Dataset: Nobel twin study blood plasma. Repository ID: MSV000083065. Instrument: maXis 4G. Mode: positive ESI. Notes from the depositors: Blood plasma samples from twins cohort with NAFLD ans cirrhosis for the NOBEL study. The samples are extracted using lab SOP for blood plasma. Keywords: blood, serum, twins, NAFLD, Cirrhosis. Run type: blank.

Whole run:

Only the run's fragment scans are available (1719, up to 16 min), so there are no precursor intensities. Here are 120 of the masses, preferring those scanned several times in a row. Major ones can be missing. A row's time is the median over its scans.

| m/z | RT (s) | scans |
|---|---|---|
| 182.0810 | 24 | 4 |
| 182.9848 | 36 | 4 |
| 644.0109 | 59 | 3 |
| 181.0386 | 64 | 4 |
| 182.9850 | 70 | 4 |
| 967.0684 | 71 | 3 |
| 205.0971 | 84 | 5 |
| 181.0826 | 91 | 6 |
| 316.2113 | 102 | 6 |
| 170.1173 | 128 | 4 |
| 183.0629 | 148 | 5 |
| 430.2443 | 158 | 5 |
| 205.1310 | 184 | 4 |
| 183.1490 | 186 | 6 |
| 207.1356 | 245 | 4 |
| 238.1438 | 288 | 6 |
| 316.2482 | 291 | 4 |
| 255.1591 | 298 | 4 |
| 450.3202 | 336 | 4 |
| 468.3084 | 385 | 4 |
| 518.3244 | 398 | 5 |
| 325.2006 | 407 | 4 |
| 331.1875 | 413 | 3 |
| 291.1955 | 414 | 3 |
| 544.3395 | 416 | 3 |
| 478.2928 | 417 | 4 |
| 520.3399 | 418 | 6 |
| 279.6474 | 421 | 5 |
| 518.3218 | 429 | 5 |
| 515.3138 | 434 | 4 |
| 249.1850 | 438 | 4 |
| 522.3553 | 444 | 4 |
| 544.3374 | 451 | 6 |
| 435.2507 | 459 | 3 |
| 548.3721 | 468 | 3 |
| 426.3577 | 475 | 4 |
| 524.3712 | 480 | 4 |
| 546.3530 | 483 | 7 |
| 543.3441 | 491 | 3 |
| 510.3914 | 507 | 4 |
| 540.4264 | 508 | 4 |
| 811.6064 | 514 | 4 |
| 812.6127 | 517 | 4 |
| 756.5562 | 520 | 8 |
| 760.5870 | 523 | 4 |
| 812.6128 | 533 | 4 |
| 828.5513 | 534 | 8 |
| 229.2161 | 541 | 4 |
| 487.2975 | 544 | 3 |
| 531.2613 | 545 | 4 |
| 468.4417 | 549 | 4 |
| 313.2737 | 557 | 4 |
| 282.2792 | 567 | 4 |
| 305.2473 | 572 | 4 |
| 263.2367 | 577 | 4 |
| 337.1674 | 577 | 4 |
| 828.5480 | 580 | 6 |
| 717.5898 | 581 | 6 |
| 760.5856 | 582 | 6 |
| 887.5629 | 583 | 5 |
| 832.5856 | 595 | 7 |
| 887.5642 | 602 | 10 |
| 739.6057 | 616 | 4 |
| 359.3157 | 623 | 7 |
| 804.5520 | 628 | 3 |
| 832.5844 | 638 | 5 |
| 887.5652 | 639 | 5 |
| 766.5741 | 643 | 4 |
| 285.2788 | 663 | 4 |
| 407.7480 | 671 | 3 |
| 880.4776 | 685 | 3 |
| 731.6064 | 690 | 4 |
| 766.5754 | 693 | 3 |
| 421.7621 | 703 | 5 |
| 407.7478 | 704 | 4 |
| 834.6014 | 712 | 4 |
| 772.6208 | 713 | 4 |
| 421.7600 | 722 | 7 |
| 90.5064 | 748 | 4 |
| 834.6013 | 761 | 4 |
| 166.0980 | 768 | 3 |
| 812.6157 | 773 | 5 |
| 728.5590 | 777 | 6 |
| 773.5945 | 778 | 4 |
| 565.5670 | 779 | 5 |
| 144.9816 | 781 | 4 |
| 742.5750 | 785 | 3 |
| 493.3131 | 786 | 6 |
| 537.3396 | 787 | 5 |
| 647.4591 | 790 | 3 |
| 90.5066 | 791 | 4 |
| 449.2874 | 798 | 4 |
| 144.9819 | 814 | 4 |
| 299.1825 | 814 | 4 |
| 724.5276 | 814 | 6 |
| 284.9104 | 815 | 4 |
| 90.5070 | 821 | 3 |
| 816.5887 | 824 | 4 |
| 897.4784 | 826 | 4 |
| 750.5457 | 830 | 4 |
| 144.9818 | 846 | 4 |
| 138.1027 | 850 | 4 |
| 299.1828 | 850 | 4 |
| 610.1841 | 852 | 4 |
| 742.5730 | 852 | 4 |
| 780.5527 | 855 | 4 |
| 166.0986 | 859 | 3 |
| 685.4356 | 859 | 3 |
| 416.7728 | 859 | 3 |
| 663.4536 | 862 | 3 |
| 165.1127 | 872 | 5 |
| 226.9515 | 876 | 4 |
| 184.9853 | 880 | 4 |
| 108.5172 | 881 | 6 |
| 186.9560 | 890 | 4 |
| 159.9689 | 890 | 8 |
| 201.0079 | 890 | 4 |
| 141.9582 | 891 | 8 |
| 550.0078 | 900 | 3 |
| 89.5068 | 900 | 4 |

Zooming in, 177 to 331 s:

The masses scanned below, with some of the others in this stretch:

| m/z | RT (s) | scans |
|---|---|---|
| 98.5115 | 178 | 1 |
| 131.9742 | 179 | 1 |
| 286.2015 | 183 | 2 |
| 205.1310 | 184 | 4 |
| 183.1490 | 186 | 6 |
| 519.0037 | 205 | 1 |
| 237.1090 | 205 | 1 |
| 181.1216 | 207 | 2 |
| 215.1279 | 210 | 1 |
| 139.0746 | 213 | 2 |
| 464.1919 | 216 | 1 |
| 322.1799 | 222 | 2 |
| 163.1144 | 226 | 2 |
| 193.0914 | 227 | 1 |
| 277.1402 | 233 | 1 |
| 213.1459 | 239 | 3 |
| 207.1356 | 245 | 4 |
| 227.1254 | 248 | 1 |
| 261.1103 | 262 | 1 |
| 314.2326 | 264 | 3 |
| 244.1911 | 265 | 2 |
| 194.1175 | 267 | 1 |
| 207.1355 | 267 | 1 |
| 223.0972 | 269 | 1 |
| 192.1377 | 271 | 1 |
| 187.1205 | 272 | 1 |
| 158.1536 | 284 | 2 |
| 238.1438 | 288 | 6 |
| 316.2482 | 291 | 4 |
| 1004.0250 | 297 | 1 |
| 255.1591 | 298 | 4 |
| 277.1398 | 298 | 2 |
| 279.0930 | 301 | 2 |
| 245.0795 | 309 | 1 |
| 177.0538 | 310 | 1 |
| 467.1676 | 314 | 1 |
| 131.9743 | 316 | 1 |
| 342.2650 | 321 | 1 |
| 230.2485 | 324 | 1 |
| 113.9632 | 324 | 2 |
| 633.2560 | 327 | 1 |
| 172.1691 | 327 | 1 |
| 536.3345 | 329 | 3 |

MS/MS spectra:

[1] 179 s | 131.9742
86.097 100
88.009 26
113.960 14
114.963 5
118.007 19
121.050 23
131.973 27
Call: Reads as iron adduct ion (FeC2H6NO2+). A better scan would help confirm this.

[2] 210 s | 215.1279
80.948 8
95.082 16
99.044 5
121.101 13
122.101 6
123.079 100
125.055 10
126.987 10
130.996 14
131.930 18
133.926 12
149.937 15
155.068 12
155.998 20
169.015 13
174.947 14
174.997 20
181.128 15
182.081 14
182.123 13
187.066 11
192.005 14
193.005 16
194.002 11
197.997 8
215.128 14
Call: Best ion formula, uncertain: C11H19O4+. A better scan would help confirm this. Much of the strong signal is not assigned to this ion.

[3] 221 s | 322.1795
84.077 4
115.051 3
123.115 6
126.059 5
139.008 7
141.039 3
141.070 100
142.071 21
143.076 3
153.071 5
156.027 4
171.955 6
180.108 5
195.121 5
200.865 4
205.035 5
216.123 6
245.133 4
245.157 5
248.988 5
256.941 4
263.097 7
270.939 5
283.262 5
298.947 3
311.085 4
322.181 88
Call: Best ion formula, uncertain: C21H24NO2+.
Peak formulas, by exact mass:
- 322.181 C21H24NO2+ (precursor)
- 141.070 C11H9+

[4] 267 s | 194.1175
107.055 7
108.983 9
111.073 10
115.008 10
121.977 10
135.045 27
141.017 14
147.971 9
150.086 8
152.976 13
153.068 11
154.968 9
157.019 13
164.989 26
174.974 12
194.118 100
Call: Best ion formula, uncertain: C11H16NO2+.

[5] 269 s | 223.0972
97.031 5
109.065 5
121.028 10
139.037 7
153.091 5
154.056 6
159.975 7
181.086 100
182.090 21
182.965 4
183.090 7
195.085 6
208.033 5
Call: Composition C12H15O4+; not identified further. A better scan would help confirm this.
Peak formulas, by exact mass:
- 181.086 C10H13O3+ (C2H2O lost)
- 153.091 C9H13O2+ (C3H2O2 lost)
- 121.028 C7H5O2+
- 109.065 C7H9O+

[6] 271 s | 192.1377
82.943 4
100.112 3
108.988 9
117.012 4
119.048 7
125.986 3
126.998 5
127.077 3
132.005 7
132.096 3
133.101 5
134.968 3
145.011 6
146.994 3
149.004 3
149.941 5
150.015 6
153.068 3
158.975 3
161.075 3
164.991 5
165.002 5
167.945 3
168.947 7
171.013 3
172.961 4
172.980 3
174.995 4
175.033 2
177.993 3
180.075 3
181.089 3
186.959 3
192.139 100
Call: Best ion formula, uncertain: C12H18NO+.

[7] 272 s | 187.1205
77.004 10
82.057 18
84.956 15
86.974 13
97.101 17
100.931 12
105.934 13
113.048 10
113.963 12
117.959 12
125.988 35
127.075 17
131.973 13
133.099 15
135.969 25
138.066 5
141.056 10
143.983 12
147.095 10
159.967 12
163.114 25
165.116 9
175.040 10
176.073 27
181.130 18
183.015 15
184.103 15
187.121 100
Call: Composition C10H16N2Na+; not identified further. This ion alone may not settle the call. Much of the strong signal is not assigned to this ion.

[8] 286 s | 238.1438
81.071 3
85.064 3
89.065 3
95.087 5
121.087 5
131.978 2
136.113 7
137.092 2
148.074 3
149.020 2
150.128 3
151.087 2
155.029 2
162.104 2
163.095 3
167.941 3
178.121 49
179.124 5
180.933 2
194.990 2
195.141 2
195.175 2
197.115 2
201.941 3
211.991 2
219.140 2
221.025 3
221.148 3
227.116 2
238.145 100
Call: Likely formula C13H19NO3 ([M+H]+, ion C13H20NO3+).
Peak formulas, by exact mass:
- 238.145 C13H20NO3+ (precursor)
- 197.115 C11H17O3+ (C2H3N lost)
- 178.121 C11H16NO+ (C2H4O2 lost)
- 150.128 C10H16N+ (C3H4O3 lost)
- 121.087 C8H11N+•
- 85.064 C5H9O+

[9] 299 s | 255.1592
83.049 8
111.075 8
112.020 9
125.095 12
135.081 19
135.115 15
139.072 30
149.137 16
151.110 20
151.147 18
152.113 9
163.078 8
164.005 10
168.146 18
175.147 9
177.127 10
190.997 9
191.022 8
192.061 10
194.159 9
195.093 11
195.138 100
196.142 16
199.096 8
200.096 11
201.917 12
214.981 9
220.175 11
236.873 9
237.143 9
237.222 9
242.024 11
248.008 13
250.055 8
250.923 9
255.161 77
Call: Mass differences fit C2H4O2 to 195.138. Small ions: 151.147 C11H19+. Tentative formulas, best first: C14H23O4+, score 0.23.

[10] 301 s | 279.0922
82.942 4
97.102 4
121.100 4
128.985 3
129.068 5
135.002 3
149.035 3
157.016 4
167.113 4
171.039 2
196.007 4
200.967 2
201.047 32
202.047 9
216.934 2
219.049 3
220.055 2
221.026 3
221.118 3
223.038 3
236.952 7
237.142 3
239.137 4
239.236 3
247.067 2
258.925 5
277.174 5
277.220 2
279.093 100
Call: Best ion formula, uncertain: C18H16OP+.

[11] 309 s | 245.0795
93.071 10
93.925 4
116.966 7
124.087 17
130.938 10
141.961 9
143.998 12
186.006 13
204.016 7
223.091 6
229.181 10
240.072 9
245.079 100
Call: Best ion formula, uncertain: C12H14NaO4+. This ion alone may not settle the call.

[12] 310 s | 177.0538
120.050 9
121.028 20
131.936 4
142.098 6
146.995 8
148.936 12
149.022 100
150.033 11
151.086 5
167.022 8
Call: Best ion formula, uncertain: C10H9O3+.
Chance of each structure for C10H8O3 [M+H]+:
- 2,3-dihydrofuro[2,3-h][1,4]benzodioxine, c1cc2c3c(ccc2o1)OCCO3, p=0.11
- none of these, p=0.89
Peak formulas, by exact mass:
- 149.022 C8H5O3+ (C2H4 lost)
- 121.028 C7H5O2+ (C3H4O lost)

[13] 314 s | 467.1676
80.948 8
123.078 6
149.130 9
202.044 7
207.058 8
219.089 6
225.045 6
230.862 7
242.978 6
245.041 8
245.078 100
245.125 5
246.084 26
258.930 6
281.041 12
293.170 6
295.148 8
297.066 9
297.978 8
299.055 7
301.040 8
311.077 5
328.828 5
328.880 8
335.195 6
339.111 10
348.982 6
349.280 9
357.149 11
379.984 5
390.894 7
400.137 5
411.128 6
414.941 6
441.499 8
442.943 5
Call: Best ion formula, uncertain: C24H28NaO8+.
Peak formulas, by exact mass:
- 335.195 C21H28NaO2+
- 311.077 C14H15O8+
- 299.055 C16H11O6+
- 295.148 C23H19+
- 281.041 C14H10NaO5+
- 245.078 C12H14NaO4+
- 245.041 C11H10NaO5+
- 123.078 C6H12NaO+

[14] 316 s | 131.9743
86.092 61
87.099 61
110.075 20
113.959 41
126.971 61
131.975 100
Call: Reads as iron adduct ion (FeC2H6NO2+). A better scan would help confirm this.

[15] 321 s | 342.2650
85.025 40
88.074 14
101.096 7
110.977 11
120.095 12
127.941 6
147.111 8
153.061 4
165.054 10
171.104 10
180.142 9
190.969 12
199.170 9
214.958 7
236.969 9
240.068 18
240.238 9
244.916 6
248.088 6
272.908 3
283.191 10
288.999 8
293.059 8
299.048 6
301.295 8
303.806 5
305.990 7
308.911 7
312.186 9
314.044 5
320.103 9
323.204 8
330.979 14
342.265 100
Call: Composition C19H36NO4+; not identified further. A better scan would help confirm this.

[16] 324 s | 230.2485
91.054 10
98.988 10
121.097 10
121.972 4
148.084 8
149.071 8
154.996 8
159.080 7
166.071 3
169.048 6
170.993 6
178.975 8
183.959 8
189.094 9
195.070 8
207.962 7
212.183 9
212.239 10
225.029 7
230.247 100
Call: Best ion formula, uncertain: C14H32NO+. A better scan would help confirm this.

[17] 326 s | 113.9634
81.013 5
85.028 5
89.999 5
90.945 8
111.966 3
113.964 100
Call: Likely inorganic or metal-containing ion. A better scan would help confirm this.

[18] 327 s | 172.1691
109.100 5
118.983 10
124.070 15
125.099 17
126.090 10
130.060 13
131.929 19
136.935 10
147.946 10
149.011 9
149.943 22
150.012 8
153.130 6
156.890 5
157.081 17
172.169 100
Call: Best ion formula, uncertain: C10H22NO+. A better scan would help confirm this.

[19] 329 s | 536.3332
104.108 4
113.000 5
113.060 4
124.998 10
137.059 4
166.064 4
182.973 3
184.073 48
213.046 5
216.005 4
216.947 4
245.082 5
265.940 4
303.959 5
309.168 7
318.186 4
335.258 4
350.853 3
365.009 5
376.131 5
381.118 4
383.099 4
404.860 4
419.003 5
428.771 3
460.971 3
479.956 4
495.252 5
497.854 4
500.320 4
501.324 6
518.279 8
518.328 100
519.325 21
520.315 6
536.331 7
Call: Composition C26H51NO8P+; not identified further. A better scan would help confirm this.

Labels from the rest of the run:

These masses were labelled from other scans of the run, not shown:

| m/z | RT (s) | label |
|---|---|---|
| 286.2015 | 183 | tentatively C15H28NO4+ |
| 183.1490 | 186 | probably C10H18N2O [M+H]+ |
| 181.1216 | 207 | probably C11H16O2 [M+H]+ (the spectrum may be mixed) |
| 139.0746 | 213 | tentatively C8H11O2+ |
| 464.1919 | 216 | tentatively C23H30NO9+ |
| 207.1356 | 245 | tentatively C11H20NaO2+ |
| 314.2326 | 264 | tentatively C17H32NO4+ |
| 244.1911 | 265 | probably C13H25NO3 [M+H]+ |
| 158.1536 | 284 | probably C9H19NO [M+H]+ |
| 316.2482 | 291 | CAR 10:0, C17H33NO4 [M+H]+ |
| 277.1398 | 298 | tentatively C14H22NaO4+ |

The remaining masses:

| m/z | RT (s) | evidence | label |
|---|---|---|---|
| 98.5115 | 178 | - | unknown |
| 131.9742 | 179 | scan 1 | probably an iron adduct ion |
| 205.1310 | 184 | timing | probably [M+Na]+ of the molecule that gives 183.1490 (C10H18N2O) |
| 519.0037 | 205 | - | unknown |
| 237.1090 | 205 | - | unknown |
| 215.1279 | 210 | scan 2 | tentatively C11H19O4+ (the spectrum may be mixed) |
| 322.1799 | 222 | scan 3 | tentatively C21H24NO2+ |
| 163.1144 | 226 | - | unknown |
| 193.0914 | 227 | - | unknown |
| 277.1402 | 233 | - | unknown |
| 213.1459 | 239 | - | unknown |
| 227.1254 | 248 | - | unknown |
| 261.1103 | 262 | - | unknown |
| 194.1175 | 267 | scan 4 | tentatively C11H16NO2+ |
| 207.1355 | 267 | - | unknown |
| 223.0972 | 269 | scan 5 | probably C12H15O4+ |
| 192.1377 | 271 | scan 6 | tentatively C12H18NO+ |
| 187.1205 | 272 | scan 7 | probably C10H16N2Na+ (the spectrum may be mixed) |
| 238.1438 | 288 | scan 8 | probably C13H19NO3 [M+H]+ |
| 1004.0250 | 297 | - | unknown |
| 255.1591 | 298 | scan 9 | unknown |
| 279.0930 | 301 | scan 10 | tentatively C18H16OP+ |
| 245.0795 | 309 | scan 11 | tentatively C12H14NaO4+ |
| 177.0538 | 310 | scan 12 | tentatively C10H9O3+ |
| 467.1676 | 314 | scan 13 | tentatively C24H28NaO8+ |
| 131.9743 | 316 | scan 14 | probably an iron adduct ion |
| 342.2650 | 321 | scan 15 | probably C19H36NO4+ |
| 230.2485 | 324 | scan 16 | tentatively C14H32NO+ |
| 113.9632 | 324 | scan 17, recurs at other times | probably an inorganic or metal-containing ion (perhaps background, or a peak's tail) |
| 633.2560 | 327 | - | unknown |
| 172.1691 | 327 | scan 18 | tentatively C10H22NO+ |
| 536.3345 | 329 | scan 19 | probably C26H51NO8P+ |

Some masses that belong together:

- At 186 s, 2 masses probably come from one molecule, C10H18N2O: 183.1490 [M+H]+ and 205.1310 [M+Na]+.